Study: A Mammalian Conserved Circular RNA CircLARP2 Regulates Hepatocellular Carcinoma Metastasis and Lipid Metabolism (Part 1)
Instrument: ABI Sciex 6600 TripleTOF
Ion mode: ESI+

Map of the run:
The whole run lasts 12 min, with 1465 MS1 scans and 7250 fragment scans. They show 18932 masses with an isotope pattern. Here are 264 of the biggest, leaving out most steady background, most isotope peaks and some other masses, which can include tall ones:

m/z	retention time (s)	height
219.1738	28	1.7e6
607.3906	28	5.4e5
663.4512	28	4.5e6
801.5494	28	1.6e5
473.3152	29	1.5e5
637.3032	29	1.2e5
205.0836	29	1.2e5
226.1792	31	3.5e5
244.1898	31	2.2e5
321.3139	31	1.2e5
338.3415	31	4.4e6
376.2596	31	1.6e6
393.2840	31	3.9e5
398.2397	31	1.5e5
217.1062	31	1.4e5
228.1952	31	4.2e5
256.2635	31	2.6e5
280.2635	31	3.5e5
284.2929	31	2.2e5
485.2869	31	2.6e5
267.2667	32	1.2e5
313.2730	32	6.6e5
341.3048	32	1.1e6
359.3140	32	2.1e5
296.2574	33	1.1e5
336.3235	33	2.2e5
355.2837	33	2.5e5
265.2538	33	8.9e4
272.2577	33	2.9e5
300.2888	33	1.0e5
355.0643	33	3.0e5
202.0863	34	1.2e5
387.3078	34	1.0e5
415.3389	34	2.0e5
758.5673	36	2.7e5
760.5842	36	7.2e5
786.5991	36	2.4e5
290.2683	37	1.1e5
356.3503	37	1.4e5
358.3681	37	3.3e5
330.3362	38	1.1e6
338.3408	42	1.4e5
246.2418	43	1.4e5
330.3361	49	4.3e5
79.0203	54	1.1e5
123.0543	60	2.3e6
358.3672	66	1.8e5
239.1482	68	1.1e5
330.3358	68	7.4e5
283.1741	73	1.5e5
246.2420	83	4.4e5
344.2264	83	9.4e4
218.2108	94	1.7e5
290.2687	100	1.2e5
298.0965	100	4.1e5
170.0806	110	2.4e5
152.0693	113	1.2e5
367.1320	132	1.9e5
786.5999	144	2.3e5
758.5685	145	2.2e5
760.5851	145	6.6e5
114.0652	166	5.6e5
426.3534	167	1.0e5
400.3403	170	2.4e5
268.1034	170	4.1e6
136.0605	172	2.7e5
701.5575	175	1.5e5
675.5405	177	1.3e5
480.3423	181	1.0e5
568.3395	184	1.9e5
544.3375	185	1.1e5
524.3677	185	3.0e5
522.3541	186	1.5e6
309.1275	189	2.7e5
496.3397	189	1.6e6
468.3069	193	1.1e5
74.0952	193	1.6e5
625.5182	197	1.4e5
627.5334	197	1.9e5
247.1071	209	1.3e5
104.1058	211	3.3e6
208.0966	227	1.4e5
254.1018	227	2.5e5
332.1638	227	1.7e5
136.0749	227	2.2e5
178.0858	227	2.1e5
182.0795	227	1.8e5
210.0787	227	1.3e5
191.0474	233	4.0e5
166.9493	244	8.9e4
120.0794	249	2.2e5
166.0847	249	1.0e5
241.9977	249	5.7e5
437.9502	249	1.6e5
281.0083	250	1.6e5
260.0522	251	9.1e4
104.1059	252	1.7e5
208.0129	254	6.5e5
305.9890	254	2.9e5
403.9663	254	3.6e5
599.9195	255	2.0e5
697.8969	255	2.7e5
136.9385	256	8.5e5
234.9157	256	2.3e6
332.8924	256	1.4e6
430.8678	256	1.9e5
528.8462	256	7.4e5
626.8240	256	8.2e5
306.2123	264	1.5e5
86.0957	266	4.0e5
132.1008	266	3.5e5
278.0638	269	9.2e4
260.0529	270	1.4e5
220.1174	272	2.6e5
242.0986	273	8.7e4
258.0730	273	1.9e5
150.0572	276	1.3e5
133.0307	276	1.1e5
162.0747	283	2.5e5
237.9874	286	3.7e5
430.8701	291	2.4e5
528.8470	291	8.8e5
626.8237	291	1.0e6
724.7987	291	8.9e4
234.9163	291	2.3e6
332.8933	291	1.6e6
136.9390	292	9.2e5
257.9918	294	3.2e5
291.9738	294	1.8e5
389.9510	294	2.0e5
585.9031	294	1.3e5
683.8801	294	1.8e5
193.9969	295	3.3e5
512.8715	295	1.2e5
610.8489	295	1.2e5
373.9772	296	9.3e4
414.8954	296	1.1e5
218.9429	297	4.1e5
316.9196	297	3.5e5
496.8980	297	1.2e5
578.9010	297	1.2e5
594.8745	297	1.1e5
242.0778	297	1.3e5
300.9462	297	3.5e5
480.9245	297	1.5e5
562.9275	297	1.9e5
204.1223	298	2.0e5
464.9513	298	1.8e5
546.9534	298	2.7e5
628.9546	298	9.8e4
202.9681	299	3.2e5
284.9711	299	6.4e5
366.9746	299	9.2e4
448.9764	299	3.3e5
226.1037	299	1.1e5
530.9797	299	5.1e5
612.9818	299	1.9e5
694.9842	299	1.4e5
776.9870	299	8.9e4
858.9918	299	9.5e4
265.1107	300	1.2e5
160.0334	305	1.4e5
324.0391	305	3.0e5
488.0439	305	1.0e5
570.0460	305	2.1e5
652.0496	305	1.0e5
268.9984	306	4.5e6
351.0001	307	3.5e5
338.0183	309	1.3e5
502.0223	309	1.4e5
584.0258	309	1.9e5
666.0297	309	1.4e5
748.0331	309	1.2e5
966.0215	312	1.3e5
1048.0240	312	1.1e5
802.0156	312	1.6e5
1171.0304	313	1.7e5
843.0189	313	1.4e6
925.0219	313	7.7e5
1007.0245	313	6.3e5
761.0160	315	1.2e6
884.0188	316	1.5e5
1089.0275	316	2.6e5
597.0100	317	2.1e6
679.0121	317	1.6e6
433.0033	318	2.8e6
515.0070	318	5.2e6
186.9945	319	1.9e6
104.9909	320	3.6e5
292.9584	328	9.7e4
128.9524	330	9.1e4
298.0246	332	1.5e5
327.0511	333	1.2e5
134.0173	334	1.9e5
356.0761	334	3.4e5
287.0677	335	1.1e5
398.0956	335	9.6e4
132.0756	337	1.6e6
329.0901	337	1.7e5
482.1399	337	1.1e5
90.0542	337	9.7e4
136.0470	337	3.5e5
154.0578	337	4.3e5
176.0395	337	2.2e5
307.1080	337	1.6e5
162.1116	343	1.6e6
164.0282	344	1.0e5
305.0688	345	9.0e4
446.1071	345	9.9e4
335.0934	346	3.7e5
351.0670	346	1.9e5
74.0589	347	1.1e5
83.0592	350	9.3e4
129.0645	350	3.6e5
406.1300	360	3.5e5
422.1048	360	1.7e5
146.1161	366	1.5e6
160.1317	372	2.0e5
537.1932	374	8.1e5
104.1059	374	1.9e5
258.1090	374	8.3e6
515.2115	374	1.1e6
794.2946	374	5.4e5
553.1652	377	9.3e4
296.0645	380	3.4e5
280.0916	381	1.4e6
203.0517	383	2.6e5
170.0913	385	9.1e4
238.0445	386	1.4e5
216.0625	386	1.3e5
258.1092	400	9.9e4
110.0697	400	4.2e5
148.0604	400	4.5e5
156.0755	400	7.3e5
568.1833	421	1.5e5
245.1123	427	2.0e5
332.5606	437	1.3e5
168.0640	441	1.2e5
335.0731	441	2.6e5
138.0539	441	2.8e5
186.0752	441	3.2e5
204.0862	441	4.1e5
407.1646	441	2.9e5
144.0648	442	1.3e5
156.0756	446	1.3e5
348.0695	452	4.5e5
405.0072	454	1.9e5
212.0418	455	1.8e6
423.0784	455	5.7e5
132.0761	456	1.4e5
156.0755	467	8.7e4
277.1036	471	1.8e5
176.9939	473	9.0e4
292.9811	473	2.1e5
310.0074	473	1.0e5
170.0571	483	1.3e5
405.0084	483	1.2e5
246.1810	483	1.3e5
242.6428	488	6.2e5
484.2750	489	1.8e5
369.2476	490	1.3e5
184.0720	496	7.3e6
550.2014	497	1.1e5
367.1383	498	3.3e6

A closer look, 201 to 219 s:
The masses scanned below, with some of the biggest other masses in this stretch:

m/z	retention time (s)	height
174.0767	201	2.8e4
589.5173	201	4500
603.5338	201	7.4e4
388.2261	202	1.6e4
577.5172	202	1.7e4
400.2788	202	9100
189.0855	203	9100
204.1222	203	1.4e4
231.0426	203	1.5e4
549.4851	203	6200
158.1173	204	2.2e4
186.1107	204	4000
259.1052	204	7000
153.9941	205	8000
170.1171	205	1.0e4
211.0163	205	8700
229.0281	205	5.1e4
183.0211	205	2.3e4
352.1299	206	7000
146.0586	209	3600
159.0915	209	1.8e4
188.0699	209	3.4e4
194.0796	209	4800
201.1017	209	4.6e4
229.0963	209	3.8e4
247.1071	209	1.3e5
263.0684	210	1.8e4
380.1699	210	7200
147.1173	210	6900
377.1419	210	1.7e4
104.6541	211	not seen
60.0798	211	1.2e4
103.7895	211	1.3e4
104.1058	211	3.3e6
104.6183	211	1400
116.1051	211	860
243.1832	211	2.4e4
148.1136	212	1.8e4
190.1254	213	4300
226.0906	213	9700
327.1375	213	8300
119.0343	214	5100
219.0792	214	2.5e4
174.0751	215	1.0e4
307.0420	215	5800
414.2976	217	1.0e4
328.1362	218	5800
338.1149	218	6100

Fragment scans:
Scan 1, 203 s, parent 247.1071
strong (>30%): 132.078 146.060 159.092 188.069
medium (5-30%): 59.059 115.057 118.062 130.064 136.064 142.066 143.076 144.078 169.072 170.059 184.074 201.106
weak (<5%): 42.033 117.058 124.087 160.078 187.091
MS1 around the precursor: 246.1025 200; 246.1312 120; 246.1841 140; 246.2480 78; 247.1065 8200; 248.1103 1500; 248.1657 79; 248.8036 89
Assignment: [M+H]+ of N-Acetyltryptophan (C13H14N2O3); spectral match. OC(=O)C(Cc1c[nH]c2ccccc12)N=C(C)O.
Peak assignments: 188.069: C11H10NO2+ from *C(Cc1c[nH]c2ccccc12)C(=O)O | 170.059: C11H8NO+ (loss of C2H7NO2) | 159.092: C10H11N2+ tryptophan immonium | 146.060: C9H8NO+ (loss of C4H7NO2) | 142.066: C10H8N+ (loss of C3H7NO3) | 130.064: C9H8N+ indolylmethyl (quinolinium)

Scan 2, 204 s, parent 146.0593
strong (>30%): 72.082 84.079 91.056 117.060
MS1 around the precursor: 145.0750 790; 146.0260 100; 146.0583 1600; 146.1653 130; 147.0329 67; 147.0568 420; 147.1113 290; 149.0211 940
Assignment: Comes out with scan 1, whose fragments include this mass, so it may be a piece formed before the scan. From this scan alone: Best ion formula, uncertain: C9H8NO+. Much of the strong signal is not assigned to this ion.

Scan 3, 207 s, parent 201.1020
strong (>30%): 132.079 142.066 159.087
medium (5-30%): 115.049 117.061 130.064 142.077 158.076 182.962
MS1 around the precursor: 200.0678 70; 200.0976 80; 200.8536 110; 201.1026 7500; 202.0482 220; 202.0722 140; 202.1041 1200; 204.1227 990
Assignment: Ion formula C12H13N2O+; adduct and structure open. (p = 0.99).
Peak assignments: 142.066: C10H8N+ (loss of C2H5NO) | 132.079: C9H10N+ (loss of C3H3NO) | 130.064: C9H8N+ (loss of C3H5NO)

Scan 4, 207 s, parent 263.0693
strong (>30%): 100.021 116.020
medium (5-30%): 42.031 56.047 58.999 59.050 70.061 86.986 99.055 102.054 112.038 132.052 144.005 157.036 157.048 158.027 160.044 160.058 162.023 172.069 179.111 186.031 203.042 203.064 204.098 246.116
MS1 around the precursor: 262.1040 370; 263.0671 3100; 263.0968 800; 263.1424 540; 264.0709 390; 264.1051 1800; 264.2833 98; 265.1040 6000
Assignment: Likely formula C9H14N2O5S ([M+H]+, ion C9H15N2O5S+). (p = 0.89). Likely class: Carboxylic acids and derivatives. A better scan would help confirm this.
Peak assignments: 162.023: C5H8NO3S+ (loss of C4H7NO2) | 160.044: C6H10NO2S+ (loss of C3H5NO3) | 158.027: C6H8NO2S+ (loss of C3H7NO3) | 157.048: C7H9O4+ (loss of C2H6N2OS) | 112.038: C5H6NO2+ (loss of C4H9NO3S) | 102.054: C4H8NO2+ (loss of C5H7NO3S) | 100.021: C4H6NS+ (loss of C5H9NO5) | 99.055: C4H7N2O+ (loss of C5H8O4S) | 59.050: C3H7O+

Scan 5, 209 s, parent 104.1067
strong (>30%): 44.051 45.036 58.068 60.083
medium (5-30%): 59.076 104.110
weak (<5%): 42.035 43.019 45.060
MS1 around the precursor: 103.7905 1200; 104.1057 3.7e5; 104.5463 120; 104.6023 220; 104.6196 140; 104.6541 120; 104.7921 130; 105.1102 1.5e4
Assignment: Ion formula C5H14NO+; adduct and structure open. A better scan would help confirm this. Much of the strong signal is not assigned to this ion.

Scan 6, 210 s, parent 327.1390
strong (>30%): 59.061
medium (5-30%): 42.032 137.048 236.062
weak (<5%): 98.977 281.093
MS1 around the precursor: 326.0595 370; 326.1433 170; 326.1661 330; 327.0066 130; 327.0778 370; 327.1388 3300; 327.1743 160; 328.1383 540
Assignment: Low-mass fragments fit 59.061 C2H7N2+, 42.032 C2H4N+. No formula scored well. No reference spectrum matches.

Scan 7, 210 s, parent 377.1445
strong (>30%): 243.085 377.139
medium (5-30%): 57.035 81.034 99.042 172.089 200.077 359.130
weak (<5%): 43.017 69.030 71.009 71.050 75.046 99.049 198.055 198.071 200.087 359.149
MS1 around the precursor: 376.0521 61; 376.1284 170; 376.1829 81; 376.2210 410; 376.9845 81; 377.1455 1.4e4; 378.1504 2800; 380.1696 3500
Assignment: C17H20N4O6, seen as [M+H]+. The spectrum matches Riboflavin, Cc1cc2nc3c(O)nc(=O)nc-3n(CC(O)C(O)C(O)CO)c2cc1C (MSI level 2).
Peak assignments: 200.087: C4H14N3O6+ (loss of C13H7N) | 81.034: C5H5O+ | 71.050: C4H7O+ | 57.035: C3H5O+

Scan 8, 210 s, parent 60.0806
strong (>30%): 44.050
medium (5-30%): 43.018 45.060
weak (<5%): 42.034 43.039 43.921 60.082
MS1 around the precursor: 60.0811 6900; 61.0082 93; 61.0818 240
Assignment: Best ion formula, uncertain: C3H10N+. Possibly formed in the source. (p = 0.90).
Peak assignments: 60.082: precursor | 44.050: C2H6N+ (loss of CH4)

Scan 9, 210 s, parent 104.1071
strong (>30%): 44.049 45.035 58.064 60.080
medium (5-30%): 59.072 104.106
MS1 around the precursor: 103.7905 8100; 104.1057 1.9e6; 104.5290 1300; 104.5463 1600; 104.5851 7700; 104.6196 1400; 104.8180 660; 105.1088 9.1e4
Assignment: Level 2: Choline | C5H14NO | [M]+ | C[N+](C)(C)CCO.
Peak assignments: 104.106: precursor | 60.080: C3H10N+ protonated trimethylamine | 58.064: C3H8N+ dimethyliminium | 44.049: C2H6N+ (loss of C3H8O)

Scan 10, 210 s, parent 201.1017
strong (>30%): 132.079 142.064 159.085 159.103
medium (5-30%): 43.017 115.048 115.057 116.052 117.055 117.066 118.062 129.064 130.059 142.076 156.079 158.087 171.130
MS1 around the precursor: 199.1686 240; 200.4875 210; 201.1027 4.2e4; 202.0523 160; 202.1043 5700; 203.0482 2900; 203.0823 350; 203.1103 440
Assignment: Ion formula C12H13N2O+; adduct and structure open. A better scan would help confirm this. (p = 0.96).
Peak assignments: 156.079: C11H10N+ (loss of CH3NO) | 142.064: C10H8N+ (loss of C2H5NO) | 132.079: C9H10N+ (loss of C3H3NO) | 43.017: C2H3O+ (loss of C10H10N2)
Structure candidates for C12H12N2O [M+H]+, most likely first: CC1=NCC(c2c[nH]c3ccccc23)O1 (in silico): 6% | CC(=O)N1C=c2cccc3c2=C(CN3)C1: 5% | something else: 89%

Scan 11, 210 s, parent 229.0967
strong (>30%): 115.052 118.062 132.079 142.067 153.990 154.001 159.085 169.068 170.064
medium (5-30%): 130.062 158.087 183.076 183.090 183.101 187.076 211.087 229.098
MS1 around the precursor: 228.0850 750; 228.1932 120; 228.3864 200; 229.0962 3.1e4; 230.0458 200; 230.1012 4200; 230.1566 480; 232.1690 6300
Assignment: Best ion formula, uncertain: C13H13N2O2+. Much of the strong signal is not assigned to this ion.

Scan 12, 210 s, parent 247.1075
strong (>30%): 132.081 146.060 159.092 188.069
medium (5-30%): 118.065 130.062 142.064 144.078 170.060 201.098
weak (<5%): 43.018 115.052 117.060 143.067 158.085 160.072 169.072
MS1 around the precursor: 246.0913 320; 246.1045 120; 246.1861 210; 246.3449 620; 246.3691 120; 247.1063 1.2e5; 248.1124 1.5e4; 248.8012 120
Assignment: Level 2: N-Acetyltryptophan | C13H14N2O3 | [M+H]+ | CC(O)=NC(Cc1c[nH]c2ccccc12)C(=O)O.
Peak assignments: 188.069: C11H10NO2+ from *C(Cc1c[nH]c2ccccc12)C(=O)O | 170.060: C11H8NO+ (loss of C2H7NO2) | 159.092: C10H11N2+ tryptophan immonium | 146.060: C9H8NO+ (loss of C4H7NO2) | 142.064: C10H8N+ (loss of C3H7NO3) | 132.081: C9H10N+ from *Cc1c[nH]c2ccccc12 | 118.065: C8H8N+ from *c1c[nH]c2ccccc12

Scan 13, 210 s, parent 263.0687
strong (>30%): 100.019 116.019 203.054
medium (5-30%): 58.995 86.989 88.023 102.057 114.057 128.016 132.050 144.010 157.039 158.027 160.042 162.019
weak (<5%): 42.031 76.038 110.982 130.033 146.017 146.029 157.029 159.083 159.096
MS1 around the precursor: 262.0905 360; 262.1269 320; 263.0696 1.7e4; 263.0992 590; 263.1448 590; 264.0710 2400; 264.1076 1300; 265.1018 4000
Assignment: Likely formula C9H14N2O5S ([M+H]+, ion C9H15N2O5S+). (p = 0.91).
Peak assignments: 160.042: C6H10NO2S+ (loss of C3H5NO3) | 159.083: C8H15OS+ (loss of CN2O4) | 158.027: C6H8NO2S+ (loss of C3H7NO3) | 157.039: C9H5N2O+ | 157.029: C2H9N2O4S+ (loss of C7H6O) | 144.010: C5H6NO2S+ (loss of C4H9NO3) | 130.033: C5H8NOS+ (loss of C4H7NO4) | 128.016: C5H6NOS+ (loss of C4H9NO4) | 86.989: C3H3OS+ (loss of C6H12N2O4) | 76.038: C2H6NO2+ (loss of C7H9NO3S) | 58.995: C2H3S+

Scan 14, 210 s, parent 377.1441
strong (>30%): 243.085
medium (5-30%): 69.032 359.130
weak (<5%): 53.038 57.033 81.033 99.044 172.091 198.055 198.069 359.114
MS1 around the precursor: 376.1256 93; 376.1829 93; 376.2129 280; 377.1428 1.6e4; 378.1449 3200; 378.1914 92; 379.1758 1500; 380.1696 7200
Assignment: [M+H]+, C17H20N4O6, Cc1cc2nc3c(O)nc(=O)nc-3n(CC(O)C(O)C(O)CO)c2cc1C, Riboflavin [level 2].
Peak assignments: 99.044: C5H7O2+ | 81.033: C5H5O+ | 57.033: C3H5O+ | 53.038: C4H5+

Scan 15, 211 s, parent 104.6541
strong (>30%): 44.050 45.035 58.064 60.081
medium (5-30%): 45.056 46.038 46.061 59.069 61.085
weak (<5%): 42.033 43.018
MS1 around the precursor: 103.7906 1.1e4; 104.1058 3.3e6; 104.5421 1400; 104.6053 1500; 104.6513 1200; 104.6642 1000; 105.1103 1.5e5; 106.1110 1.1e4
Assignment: No formula scored well. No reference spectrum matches. The spectrum may be mixed.

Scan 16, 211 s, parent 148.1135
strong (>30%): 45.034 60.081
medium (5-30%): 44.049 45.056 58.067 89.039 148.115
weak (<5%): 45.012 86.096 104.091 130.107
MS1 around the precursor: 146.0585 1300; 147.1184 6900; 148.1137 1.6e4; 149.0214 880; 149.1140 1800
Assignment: Low-mass fragments fit 89.039 C7H5+, 60.081 C3H10N+, 44.049 C2H6N+. No formula scored well. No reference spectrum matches.

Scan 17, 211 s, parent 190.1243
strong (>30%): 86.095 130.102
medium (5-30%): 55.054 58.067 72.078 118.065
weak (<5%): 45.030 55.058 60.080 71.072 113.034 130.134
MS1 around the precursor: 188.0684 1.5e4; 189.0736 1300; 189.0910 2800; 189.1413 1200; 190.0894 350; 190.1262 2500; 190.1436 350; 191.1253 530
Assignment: Best ion formula, uncertain: C9H18NO3+. The selected precursor is its M+2 isotope peak.

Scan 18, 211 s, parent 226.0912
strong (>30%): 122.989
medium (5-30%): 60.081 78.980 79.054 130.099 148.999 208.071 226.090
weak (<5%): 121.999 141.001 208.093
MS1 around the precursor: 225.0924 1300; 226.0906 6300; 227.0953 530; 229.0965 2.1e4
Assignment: Low-mass fragments fit 79.054 C6H7+, 60.081 C3H10N+. Formula candidates: C11H16NO2S+, score 0.08. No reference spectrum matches.

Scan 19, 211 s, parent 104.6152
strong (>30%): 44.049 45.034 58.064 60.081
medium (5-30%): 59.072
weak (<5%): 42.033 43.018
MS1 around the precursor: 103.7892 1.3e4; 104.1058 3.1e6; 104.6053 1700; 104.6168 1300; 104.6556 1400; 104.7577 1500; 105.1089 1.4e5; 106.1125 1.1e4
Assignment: No formula scored well. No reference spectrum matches. The spectrum may be mixed.

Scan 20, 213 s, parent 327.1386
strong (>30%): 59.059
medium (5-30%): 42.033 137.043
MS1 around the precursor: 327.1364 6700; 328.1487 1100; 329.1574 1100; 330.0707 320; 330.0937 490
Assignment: Low-mass fragments fit 59.059 C2H7N2+, 42.033 C2H4N+. Formula candidates: C11H23N2O9+, score 0.20. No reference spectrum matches.

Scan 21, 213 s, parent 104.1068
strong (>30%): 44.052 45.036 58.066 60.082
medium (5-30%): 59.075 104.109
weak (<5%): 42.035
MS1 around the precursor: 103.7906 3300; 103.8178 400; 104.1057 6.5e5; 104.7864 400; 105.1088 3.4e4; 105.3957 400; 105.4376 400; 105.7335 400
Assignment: Putatively Choline (C5H14NO, [M]+): C(CO)[N+](C)(C)C.
Peak assignments: 60.082: C3H10N+ protonated trimethylamine | 58.066: C3H8N+ dimethyliminium | 42.035: C2H4N+

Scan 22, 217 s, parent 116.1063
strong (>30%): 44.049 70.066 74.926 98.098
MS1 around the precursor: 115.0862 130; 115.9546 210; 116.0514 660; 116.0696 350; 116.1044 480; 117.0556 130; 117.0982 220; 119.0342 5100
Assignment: Ion formula C6H14NO+; adduct and structure open. The spectrum may be mixed.

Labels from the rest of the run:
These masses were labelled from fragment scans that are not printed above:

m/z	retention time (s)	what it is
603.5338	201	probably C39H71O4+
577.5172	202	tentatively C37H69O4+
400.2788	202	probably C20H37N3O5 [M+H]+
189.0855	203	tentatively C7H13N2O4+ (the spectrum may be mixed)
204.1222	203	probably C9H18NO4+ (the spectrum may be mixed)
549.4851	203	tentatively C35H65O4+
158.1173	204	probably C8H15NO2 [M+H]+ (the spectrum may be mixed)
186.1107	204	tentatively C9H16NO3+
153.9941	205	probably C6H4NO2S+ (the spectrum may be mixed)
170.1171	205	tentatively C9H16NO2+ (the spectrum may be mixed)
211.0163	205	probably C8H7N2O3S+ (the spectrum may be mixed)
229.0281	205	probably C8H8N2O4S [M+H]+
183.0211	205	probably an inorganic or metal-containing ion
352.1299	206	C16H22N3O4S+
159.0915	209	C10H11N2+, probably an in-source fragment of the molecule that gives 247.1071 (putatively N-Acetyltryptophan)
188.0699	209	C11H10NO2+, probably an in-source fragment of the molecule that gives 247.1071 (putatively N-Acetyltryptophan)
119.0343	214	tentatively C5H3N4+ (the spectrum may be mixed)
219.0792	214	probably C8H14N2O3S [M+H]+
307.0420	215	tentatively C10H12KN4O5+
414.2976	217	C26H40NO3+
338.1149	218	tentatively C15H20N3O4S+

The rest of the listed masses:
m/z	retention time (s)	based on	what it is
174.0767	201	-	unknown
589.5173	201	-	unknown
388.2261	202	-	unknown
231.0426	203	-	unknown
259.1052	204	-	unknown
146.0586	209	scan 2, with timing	C9H8NO+, probably an in-source fragment of the molecule that gives 247.1071 (putatively N-Acetyltryptophan)
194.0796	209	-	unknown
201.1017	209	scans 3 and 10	C12H13N2O+
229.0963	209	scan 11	tentatively C13H13N2O2+ (the spectrum may be mixed)
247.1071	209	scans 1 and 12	putatively N-Acetyltryptophan, C13H14N2O3 [M+H]+
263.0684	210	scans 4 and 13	probably C9H14N2O5S [M+H]+
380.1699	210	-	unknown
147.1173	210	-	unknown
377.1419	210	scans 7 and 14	putatively Riboflavin, C17H20N4O6 [M+H]+
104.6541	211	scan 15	unknown
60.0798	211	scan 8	tentatively C3H10N+
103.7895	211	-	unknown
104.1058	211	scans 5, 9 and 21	putatively Choline, C5H14NO [M]+
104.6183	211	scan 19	unknown
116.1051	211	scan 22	probably C6H14NO+ (the spectrum may be mixed)
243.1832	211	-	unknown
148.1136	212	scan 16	unknown
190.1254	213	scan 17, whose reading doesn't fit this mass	unknown
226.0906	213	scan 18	unknown
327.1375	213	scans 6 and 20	unknown
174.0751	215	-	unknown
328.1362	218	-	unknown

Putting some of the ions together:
- At 209 s, 4 masses probably come from one molecule, putatively N-Acetyltryptophan (C13H14N2O3): 247.1071 [M+H]+, 146.0586 fragment, 159.0915 fragment and 188.0699 fragment.